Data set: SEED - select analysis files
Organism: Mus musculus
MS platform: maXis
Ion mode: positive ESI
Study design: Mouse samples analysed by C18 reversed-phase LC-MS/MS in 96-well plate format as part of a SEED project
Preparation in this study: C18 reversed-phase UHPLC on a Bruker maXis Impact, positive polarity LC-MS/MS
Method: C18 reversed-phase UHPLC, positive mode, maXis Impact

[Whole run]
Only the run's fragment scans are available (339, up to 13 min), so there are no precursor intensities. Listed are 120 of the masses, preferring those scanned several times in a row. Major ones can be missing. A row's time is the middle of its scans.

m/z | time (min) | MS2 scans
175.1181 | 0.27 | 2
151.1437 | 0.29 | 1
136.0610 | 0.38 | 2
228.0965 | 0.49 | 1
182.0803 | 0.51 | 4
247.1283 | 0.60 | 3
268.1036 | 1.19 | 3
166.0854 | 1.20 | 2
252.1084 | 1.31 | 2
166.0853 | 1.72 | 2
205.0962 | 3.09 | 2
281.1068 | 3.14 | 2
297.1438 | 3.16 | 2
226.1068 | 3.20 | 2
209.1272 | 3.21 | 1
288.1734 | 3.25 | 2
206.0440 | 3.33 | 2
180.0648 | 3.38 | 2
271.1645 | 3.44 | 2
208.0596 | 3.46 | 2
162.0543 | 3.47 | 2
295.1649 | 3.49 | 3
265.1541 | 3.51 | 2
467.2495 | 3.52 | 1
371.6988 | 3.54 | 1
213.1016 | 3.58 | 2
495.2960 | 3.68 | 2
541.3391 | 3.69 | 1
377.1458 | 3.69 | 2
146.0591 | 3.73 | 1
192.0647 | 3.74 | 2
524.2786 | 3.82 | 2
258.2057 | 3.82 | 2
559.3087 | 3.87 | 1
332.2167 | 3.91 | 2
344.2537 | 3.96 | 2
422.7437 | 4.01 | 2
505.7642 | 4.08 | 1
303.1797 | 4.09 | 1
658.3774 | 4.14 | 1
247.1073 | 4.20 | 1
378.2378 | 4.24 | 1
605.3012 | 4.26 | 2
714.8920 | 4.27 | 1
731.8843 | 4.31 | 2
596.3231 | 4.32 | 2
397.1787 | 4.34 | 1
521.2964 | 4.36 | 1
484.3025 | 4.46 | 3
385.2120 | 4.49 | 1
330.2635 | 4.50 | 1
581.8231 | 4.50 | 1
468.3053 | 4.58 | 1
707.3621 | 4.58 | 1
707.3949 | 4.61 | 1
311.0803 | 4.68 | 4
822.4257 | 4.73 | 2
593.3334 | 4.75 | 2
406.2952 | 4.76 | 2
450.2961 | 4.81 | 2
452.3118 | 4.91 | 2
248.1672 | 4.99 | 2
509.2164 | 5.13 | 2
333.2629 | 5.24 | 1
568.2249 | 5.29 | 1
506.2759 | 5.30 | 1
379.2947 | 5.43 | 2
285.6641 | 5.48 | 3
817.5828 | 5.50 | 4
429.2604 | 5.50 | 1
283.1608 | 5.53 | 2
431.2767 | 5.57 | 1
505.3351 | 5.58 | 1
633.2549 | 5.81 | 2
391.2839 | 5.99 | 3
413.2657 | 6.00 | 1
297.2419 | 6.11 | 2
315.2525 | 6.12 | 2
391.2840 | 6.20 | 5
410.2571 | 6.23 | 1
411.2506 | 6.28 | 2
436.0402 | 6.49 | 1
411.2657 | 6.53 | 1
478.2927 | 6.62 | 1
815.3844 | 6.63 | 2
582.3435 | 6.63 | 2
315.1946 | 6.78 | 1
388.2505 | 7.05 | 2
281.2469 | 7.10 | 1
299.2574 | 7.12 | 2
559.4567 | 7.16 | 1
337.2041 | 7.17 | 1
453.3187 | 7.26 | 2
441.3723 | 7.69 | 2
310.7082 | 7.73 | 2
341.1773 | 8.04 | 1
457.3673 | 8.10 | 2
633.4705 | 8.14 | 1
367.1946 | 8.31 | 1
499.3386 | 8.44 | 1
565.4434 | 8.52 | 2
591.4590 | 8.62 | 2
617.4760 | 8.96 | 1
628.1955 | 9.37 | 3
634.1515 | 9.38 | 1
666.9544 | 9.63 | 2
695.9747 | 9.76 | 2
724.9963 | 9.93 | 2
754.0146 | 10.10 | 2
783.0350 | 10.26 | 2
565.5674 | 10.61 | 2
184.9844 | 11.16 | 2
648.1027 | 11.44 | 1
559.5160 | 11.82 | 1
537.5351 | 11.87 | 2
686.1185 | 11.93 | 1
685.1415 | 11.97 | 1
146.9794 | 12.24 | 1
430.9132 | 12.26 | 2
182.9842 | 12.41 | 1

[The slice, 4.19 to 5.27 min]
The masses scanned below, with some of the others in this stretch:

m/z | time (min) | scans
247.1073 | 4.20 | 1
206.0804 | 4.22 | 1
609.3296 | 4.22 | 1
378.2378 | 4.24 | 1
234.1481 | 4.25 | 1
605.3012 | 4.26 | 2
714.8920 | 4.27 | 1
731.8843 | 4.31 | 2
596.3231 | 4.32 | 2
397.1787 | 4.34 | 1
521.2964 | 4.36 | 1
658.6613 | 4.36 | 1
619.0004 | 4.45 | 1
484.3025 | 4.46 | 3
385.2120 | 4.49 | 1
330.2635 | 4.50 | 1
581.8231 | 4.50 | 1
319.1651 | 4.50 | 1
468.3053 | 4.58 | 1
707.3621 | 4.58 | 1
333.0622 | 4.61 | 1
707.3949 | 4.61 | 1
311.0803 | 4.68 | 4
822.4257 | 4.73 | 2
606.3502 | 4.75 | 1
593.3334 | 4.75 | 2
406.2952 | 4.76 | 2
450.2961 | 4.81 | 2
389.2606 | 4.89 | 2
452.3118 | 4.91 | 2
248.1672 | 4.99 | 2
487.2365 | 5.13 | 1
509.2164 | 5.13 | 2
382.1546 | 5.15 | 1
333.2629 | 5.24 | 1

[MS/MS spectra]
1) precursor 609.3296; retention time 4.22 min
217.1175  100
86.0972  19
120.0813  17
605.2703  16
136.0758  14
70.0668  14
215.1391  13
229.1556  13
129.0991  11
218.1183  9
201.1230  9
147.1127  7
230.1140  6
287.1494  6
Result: Ion C33H45N4O7+, likely [M+H]+ of C33H44N4O7; structure open. A better scan would help confirm this. (p = 0.85).
Fragment ions: 86.0972 C5H12N+ | 120.0813 C8H10N+ | 136.0758 C8H10NO+ | 147.1127 C6H15N2O2+ | 201.1230 C9H17N2O3+ | 215.1391 C10H19N2O3+ | 217.1175 C9H17N2O4+ | 229.1556 C14H19N3+•

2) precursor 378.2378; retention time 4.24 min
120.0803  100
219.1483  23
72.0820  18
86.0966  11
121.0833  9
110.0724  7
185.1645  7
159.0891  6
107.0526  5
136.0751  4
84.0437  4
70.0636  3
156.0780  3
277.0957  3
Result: Ion C20H32N3O4+, likely [M+H]+ of C20H31N3O4; structure open. (p = 0.98).
Fragment ions: 86.0966 C5H12N+ | 120.0803 C8H10N+ | 185.1645 C10H21N2O+ | 219.1483 C13H19N2O+
Chance of each structure for C20H31N3O4 [M+H]+: Phe-Val-Ile, CCC(C)C(NC(=O)C(NC(=O)C(N)Cc1ccccc1)C(C)C)C(=O)O, p=5% | Phe-Leu-Val, CC(C)CC(NC(=O)C(N)Cc1ccccc1)C(=O)NC(C(=O)O)C(C)C, p=5% | Phe-Ile-Val, CCC(C)C(NC(=O)C(N)Cc1ccccc1)C(=O)NC(C(=O)O)C(C)C, p=4% | none of these, p=86%

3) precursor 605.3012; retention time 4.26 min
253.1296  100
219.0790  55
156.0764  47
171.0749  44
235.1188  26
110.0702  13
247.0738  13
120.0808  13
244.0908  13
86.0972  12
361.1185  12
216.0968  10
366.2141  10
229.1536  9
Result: Fragments with one fitting formula: 120.0808 C8H10N+, 110.0702 C5H8N3+, 86.0972 C5H12N+. No confident formula. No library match.

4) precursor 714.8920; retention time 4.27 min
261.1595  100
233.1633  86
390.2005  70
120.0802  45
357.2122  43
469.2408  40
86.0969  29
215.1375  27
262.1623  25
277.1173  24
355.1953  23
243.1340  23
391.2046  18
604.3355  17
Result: Fragments with one fitting formula: 120.0802 C8H10N+, 86.0969 C5H12N+. No confident formula. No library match.

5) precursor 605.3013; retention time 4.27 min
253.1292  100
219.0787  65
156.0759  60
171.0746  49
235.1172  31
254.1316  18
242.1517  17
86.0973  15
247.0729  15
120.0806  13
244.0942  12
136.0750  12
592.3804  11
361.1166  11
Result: Fragments with one fitting formula: 120.0806 C8H10N+. No confident formula. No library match.

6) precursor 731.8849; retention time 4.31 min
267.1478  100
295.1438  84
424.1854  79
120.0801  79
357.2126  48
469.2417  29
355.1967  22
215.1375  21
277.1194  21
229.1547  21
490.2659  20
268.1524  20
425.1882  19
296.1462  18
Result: Fragments with one fitting formula: 120.0801 C8H10N+. No confident formula. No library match.

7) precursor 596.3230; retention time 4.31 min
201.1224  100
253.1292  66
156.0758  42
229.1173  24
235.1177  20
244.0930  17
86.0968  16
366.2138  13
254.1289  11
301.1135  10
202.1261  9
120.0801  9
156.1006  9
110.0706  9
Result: Fragments with one fitting formula: 120.0801 C8H10N+, 86.0968 C5H12N+. No confident formula. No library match.

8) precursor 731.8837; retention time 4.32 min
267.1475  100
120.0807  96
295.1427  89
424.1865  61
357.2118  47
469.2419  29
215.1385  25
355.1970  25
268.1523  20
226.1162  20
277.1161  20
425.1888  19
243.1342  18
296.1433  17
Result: Fragments with one fitting formula: 120.0807 C8H10N+. No confident formula. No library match.

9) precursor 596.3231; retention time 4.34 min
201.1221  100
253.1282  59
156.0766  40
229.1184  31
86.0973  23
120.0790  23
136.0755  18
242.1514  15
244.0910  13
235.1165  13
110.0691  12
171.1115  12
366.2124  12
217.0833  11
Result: Fragments with one fitting formula: 86.0973 C5H12N+. No confident formula. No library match.

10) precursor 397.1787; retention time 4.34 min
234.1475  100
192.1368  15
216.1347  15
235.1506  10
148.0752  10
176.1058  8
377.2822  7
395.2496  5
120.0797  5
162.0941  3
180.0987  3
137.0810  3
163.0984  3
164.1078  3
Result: Tentative composition C19H29N2O5S+. (p = 0.81).
Fragment ions: 120.0797 C8H10N+ | 148.0752 C9H10NO+ | 176.1058 C11H14NO+ | 192.1368 C12H18NO+ | 234.1475 C14H20NO2+

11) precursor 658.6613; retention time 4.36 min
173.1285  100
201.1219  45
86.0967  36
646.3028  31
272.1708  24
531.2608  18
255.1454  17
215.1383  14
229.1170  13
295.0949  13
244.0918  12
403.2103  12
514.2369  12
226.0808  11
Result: Fragments with one fitting formula: 86.0967 C5H12N+. No confident formula. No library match.

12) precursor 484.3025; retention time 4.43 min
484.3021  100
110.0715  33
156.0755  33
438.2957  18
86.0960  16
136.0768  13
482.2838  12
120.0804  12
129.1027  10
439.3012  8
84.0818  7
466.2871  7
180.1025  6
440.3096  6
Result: Tentative composition C24H42N3O7+. A better scan would help confirm this. (p = 0.52).
Fragment ions: 86.0960 C5H12N+ | 110.0715 C5H8N3+ | 120.0804 C8H10N+ | 129.1027 C6H13N2O+ | 156.0755 C6H10N3O2+ | 438.2957 C23H40N3O5+ | 440.3096 C23H42N3O5+ | 466.2871 C24H40N3O6+ | 484.3021 C24H42N3O7+ precursor

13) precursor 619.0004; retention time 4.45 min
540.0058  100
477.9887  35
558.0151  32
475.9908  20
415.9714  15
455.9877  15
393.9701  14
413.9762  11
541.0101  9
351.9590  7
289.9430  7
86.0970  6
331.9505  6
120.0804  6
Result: Fragments with one fitting formula: 120.0804 C8H10N+, 86.0970 C5H12N+. No confident formula. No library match.

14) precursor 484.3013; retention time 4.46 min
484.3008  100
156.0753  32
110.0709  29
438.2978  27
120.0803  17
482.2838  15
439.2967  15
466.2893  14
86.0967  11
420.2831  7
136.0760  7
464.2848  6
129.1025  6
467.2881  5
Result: Tentative composition C24H42N3O7+. A better scan would help confirm this. (p = 0.69).
Fragment ions: 86.0967 C5H12N+ | 110.0709 C5H8N3+ | 120.0803 C8H10N+ | 129.1025 C6H13N2O+ | 136.0760 C8H10NO+ | 156.0753 C6H10N3O2+ | 420.2831 C23H38N3O4+ | 466.2893 C24H40N3O6+ | 484.3008 C24H42N3O7+ precursor

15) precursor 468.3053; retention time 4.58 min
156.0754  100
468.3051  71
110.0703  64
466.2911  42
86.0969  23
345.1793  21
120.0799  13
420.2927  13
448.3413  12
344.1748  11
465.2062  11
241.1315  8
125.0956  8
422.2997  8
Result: Tentative composition C24H42N3O6+. (p = 0.64).
Fragment ions: 86.0969 C5H12N+ | 110.0703 C5H8N3+ | 120.0799 C8H10N+ | 125.0956 C8H13O+ | 156.0754 C6H10N3O2+ | 241.1315 C15H17N2O+ | 422.2997 C23H40N3O4+ | 468.3051 C24H42N3O6+ precursor

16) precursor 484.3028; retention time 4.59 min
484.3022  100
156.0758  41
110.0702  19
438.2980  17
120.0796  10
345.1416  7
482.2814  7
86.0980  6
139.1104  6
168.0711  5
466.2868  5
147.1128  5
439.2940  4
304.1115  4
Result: Mass differences fit CH2O2 to 438.2980. No confident formula. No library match.

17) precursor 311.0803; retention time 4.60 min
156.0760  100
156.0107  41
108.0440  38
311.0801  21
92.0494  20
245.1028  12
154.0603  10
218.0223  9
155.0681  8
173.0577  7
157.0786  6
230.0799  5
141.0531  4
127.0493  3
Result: [M+H]+ of C12H14N4O4S, probably Sulfadimethoxine, COc1cc(NS(=O)(=O)c2ccc(N)cc2)nc(OC)n1. (p = 0.79).
Fragment ions: 92.0494 C6H6N+ (piece *c1ccc(N)cc1) | 108.0440 C6H6NO+ | 154.0603 C6H8N3O2+ (piece *Nc1cc(OC)nc(OC)n1) | 156.0107 C6H6NO2S+ (piece *S(=O)(=O)c1ccc(N)cc1) | 156.0760 C6H10N3O2+ (piece *Nc1cc(OC)nc(OC)n1) | 218.0223 C6H8N3O4S+ (piece *S(=O)(=O)Nc1cc(OC)nc(OC)n1) | 245.1028 C12H13N4O2+ | 311.0801 C12H15N4O4S+ precursor
Chance of each structure for C12H14N4O4S [M+H]+: Sulfadimethoxine, COc1cc(NS(=O)(=O)c2ccc(N)cc2)nc(OC)n1, p=79% | sulphamoprine, COc1cc(OC)nc(NS(=O)(=O)c2ccc(N)cc2)n1, p=9% | Sulfadoxine, COc1ncnc(NS(=O)(=O)c2ccc(N)cc2)c1OC, p=5% | none of these, p=7%

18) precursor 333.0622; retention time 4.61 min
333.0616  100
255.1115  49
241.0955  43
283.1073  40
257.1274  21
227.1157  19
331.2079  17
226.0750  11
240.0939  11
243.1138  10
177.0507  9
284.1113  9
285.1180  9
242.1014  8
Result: Appears at about the same time as scan 17, and together they fit one molecule, C12H14N4O4S, as [M+H]+ there and [M+Na]+ here. So this ion is probably C12H14N4NaO4S+.

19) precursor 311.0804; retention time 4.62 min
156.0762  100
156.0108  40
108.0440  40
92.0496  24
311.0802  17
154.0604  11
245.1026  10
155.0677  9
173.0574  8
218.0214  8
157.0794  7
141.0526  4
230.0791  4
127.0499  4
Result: [M+H]+ of C12H14N4O4S, probably Sulfadimethoxine, COc1cc(NS(=O)(=O)c2ccc(N)cc2)nc(OC)n1. (p = 0.79). Class: Benzene and substituted derivatives.
Fragment ions: 92.0496 C6H6N+ (piece *c1ccc(N)cc1) | 108.0440 C6H6NO+ | 154.0604 C6H8N3O2+ (piece *Nc1cc(OC)nc(OC)n1) | 156.0108 C6H6NO2S+ (piece *S(=O)(=O)c1ccc(N)cc1) | 156.0762 C6H10N3O2+ (piece *Nc1cc(OC)nc(OC)n1) | 218.0214 C6H8N3O4S+ (piece *S(=O)(=O)Nc1cc(OC)nc(OC)n1) | 245.1026 C12H13N4O2+ | 311.0802 C12H15N4O4S+ precursor
Chance of each structure for C12H14N4O4S [M+H]+: Sulfadimethoxine, COc1cc(NS(=O)(=O)c2ccc(N)cc2)nc(OC)n1, p=79% | sulphamoprine, COc1cc(OC)nc(NS(=O)(=O)c2ccc(N)cc2)n1, p=9% | Sulfadoxine, COc1ncnc(NS(=O)(=O)c2ccc(N)cc2)c1OC, p=5% | none of these, p=7%

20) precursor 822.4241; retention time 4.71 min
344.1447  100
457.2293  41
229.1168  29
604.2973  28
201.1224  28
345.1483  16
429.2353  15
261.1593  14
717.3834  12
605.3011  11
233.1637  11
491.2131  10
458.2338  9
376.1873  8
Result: Ion C38H60N7O13+, likely [M+H]+ of C38H59N7O13; structure open. (p = 0.78).
Fragment ions: 201.1224 C9H17N2O3+ | 229.1168 C10H17N2O4+ | 233.1637 C14H21N2O+ | 261.1593 C15H21N2O2+

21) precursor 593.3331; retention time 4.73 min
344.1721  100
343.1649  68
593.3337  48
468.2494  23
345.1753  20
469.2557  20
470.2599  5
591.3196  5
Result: Ion C33H45N4O6+, likely [M+H]+ of C33H44N4O6; structure open. (p = 0.88). Class: Tetrapyrroles and derivatives.
Fragment ions: 343.1649 C19H23N2O4+ | 469.2557 C28H37O6+ | 593.3337 C33H45N4O6+ precursor
Chance of each structure for C33H44N4O6 [M+H]+: CCC1=C(C)C(=O)NC1CC1=NC(=Cc2[nH]c(CC3NC(=O)C(CC)C3C)c(C)c2CCC(=O)O)C(CCC(=O)O)=C1C (in silico), p=12% | CCC=C(C)C(Cc1[nH]c(C=C2N=C(CC3NC(=O)C(C)=C3CC)C(C)=C2CCC(=O)O)c(CCC(=O)O)c1C)NC=O, p=4% | none of these, p=84%

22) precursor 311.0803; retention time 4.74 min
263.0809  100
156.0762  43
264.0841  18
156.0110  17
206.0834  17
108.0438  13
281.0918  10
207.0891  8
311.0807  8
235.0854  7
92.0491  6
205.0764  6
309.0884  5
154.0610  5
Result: Composition C12H15N4O4S+; not identified further.

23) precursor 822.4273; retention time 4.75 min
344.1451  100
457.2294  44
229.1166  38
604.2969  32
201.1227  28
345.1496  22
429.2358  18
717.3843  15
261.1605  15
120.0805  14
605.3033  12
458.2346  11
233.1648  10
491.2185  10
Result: Ion C38H60N7O13+, likely [M+H]+ of C38H59N7O13; structure open. (p = 0.76).
Fragment ions: 120.0805 C8H10N+ | 201.1227 C9H17N2O3+ | 229.1166 C10H17N2O4+ | 233.1648 C14H21N2O+ | 261.1605 C15H21N2O2+ | 717.3843 C33H57N4O13+

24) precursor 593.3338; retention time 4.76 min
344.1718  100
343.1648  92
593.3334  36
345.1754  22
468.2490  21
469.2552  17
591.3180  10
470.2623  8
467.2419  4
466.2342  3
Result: Ion C33H45N4O6+, likely [M+H]+ of C33H44N4O6; structure open. (p = 0.88).
Fragment ions: 343.1648 C19H23N2O4+ | 469.2552 C28H37O6+ | 470.2623 C26H36N3O5+ | 593.3334 C33H45N4O6+ precursor
Chance of each structure for C33H44N4O6 [M+H]+: CCC1=C(C)C(=O)NC1CC1=NC(=Cc2[nH]c(CC3NC(=O)C(CC)C3C)c(C)c2CCC(=O)O)C(CCC(=O)O)=C1C (in silico), p=12% | CCC=C(C)C(Cc1[nH]c(C=C2N=C(CC3NC(=O)C(C)=C3CC)C(C)=C2CCC(=O)O)c(CCC(=O)O)c1C)NC=O, p=4% | none of these, p=84%

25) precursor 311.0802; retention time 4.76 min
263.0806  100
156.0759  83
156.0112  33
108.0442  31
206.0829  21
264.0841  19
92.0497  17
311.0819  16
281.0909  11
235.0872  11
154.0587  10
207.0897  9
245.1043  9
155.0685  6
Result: Composition C12H15N4O4S+; not identified further.

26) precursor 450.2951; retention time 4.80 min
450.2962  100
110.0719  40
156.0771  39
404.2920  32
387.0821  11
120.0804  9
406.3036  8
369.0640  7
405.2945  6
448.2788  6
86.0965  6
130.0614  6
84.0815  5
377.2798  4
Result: Ion C24H40N3O5+, likely [M+H]+ of C24H39N3O5; structure open. (p = 0.78). Class: Carboxylic acids and derivatives.
Fragment ions: 84.0815 C5H10N+ | 86.0965 C5H12N+ | 120.0804 C8H10N+ | 130.0614 C4H8N3O2+ | 377.2798 C22H37N2O3+ | 404.2920 C23H38N3O3+ | 406.3036 C23H40N3O3+ | 450.2962 C24H40N3O5+ precursor

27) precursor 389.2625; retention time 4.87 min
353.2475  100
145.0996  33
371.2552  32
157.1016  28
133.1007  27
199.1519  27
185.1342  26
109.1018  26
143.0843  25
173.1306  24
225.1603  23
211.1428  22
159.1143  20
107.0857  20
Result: Fragments with one fitting formula: 157.1016 C12H13+, 133.1007 C10H13+, 109.1018 C8H13+, 107.0857 C8H11+. No confident formula. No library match.

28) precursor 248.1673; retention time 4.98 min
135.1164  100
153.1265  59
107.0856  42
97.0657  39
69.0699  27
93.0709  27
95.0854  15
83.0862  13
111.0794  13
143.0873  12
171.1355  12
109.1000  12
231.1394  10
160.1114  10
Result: Candidate ion formulas, none certain: C12H26NO2S+ 0.66. If right, neutral C12H25NO2S, [M+H]+. If C12H26NO2S+: assigned ions: 231.1394 C12H23O2S+, 153.1265 C10H17O+, 143.0873 C8H15S+, 135.1164 C10H15+, 111.0794 C7H11O+, 109.1000 C8H13+, 107.0856 C8H11+, 95.0854 C7H11+, 83.0862 C6H11+, 69.0699 C5H9+. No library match.

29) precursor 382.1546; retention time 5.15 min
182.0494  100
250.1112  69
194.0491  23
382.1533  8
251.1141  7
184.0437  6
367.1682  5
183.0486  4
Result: [M+H]+ of C16H23N5O4S, probably CSc1nc(NCC=C(C)C)c2ncn(C3OC(CO)C(O)C3O)c2n1. (p = 0.77). Class: Purine nucleosides.
Fragment ions: 182.0494 C6H8N5S+ | 194.0491 C7H8N5S+ | 250.1112 C11H16N5S+ (piece *n1cnc2c(NCC=C(C)C)nc(SC)nc21) | 382.1533 C16H24N5O4S+ precursor
Chance of each structure for C16H23N5O4S [M+H]+: CSc1nc(NCC=C(C)C)c2ncn(C3OC(CO)C(O)C3O)c2n1, p=77% | none of these, p=23%

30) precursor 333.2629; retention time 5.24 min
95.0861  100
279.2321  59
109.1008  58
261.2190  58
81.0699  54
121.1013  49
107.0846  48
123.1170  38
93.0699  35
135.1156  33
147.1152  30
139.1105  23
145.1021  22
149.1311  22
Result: Ion C18H37O5+, likely [M+H]+ of C18H36O5; structure open. (p = 0.95).
Fragment ions: 81.0699 C6H9+ | 93.0699 C7H9+ | 95.0861 C7H11+ | 107.0846 C8H11+ | 109.1008 C8H13+ | 121.1013 C9H13+ | 123.1170 C9H15+ | 135.1156 C10H15+ | 139.1105 C9H15O+ | 147.1152 C11H15+ | 149.1311 C11H17+ | 261.2190 C18H29O+ | 279.2321 C18H31O2+

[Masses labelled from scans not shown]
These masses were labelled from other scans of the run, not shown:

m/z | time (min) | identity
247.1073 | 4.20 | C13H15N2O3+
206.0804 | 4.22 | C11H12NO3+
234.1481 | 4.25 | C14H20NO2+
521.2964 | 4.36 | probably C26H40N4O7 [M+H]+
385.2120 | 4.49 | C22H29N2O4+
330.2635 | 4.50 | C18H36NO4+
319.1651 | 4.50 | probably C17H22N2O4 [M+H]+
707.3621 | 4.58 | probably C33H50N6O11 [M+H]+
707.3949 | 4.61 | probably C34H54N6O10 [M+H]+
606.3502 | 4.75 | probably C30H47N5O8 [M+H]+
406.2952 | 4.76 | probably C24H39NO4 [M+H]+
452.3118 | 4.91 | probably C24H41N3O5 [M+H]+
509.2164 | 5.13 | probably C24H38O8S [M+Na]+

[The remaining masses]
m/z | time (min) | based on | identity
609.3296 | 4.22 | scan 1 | probably C33H44N4O7 [M+H]+
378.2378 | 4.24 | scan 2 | probably C20H31N3O4 [M+H]+
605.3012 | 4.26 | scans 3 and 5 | unassigned
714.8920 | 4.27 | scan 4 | unassigned
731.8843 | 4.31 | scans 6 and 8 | unassigned
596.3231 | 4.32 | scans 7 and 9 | unassigned
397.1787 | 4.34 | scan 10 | tentatively C19H29N2O5S+
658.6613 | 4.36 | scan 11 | unassigned
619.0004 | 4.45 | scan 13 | unassigned
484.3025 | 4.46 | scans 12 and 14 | tentatively C24H42N3O7+
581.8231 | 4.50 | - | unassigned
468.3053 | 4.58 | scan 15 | tentatively C24H42N3O6+
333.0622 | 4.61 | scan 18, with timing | probably [M+Na]+ of the molecule that gives 311.0803 (likely Sulfadimethoxine), often an added standard
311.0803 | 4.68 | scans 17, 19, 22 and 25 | likely Sulfadimethoxine, C12H14N4O4S [M+H]+, often an added standard
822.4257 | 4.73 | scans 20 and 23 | probably C38H59N7O13 [M+H]+
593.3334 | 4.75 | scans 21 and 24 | probably C33H44N4O6 [M+H]+
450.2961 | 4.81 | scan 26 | probably C24H39N3O5 [M+H]+
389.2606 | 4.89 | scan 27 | unassigned
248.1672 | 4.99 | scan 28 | unassigned
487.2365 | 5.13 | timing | probably [M+H]+ of the molecule that gives 509.2164 (C24H38O8S)
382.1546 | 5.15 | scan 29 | likely CSc1nc(NCC=C(C)C)c2ncn(C3OC(CO)C(O)C3O)c2n1, C16H23N5O4S [M+H]+
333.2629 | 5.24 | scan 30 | probably C18H36O5 [M+H]+

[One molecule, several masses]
- At 4.68 min, 2 masses probably come from one molecule, likely Sulfadimethoxine (C12H14N4O4S), often an added standard: 311.0803 [M+H]+ and 333.0622 [M+Na]+.
- At 5.13 min, 2 masses probably come from one molecule, C24H38O8S: 509.2164 [M+Na]+ and 487.2365 [M+H]+.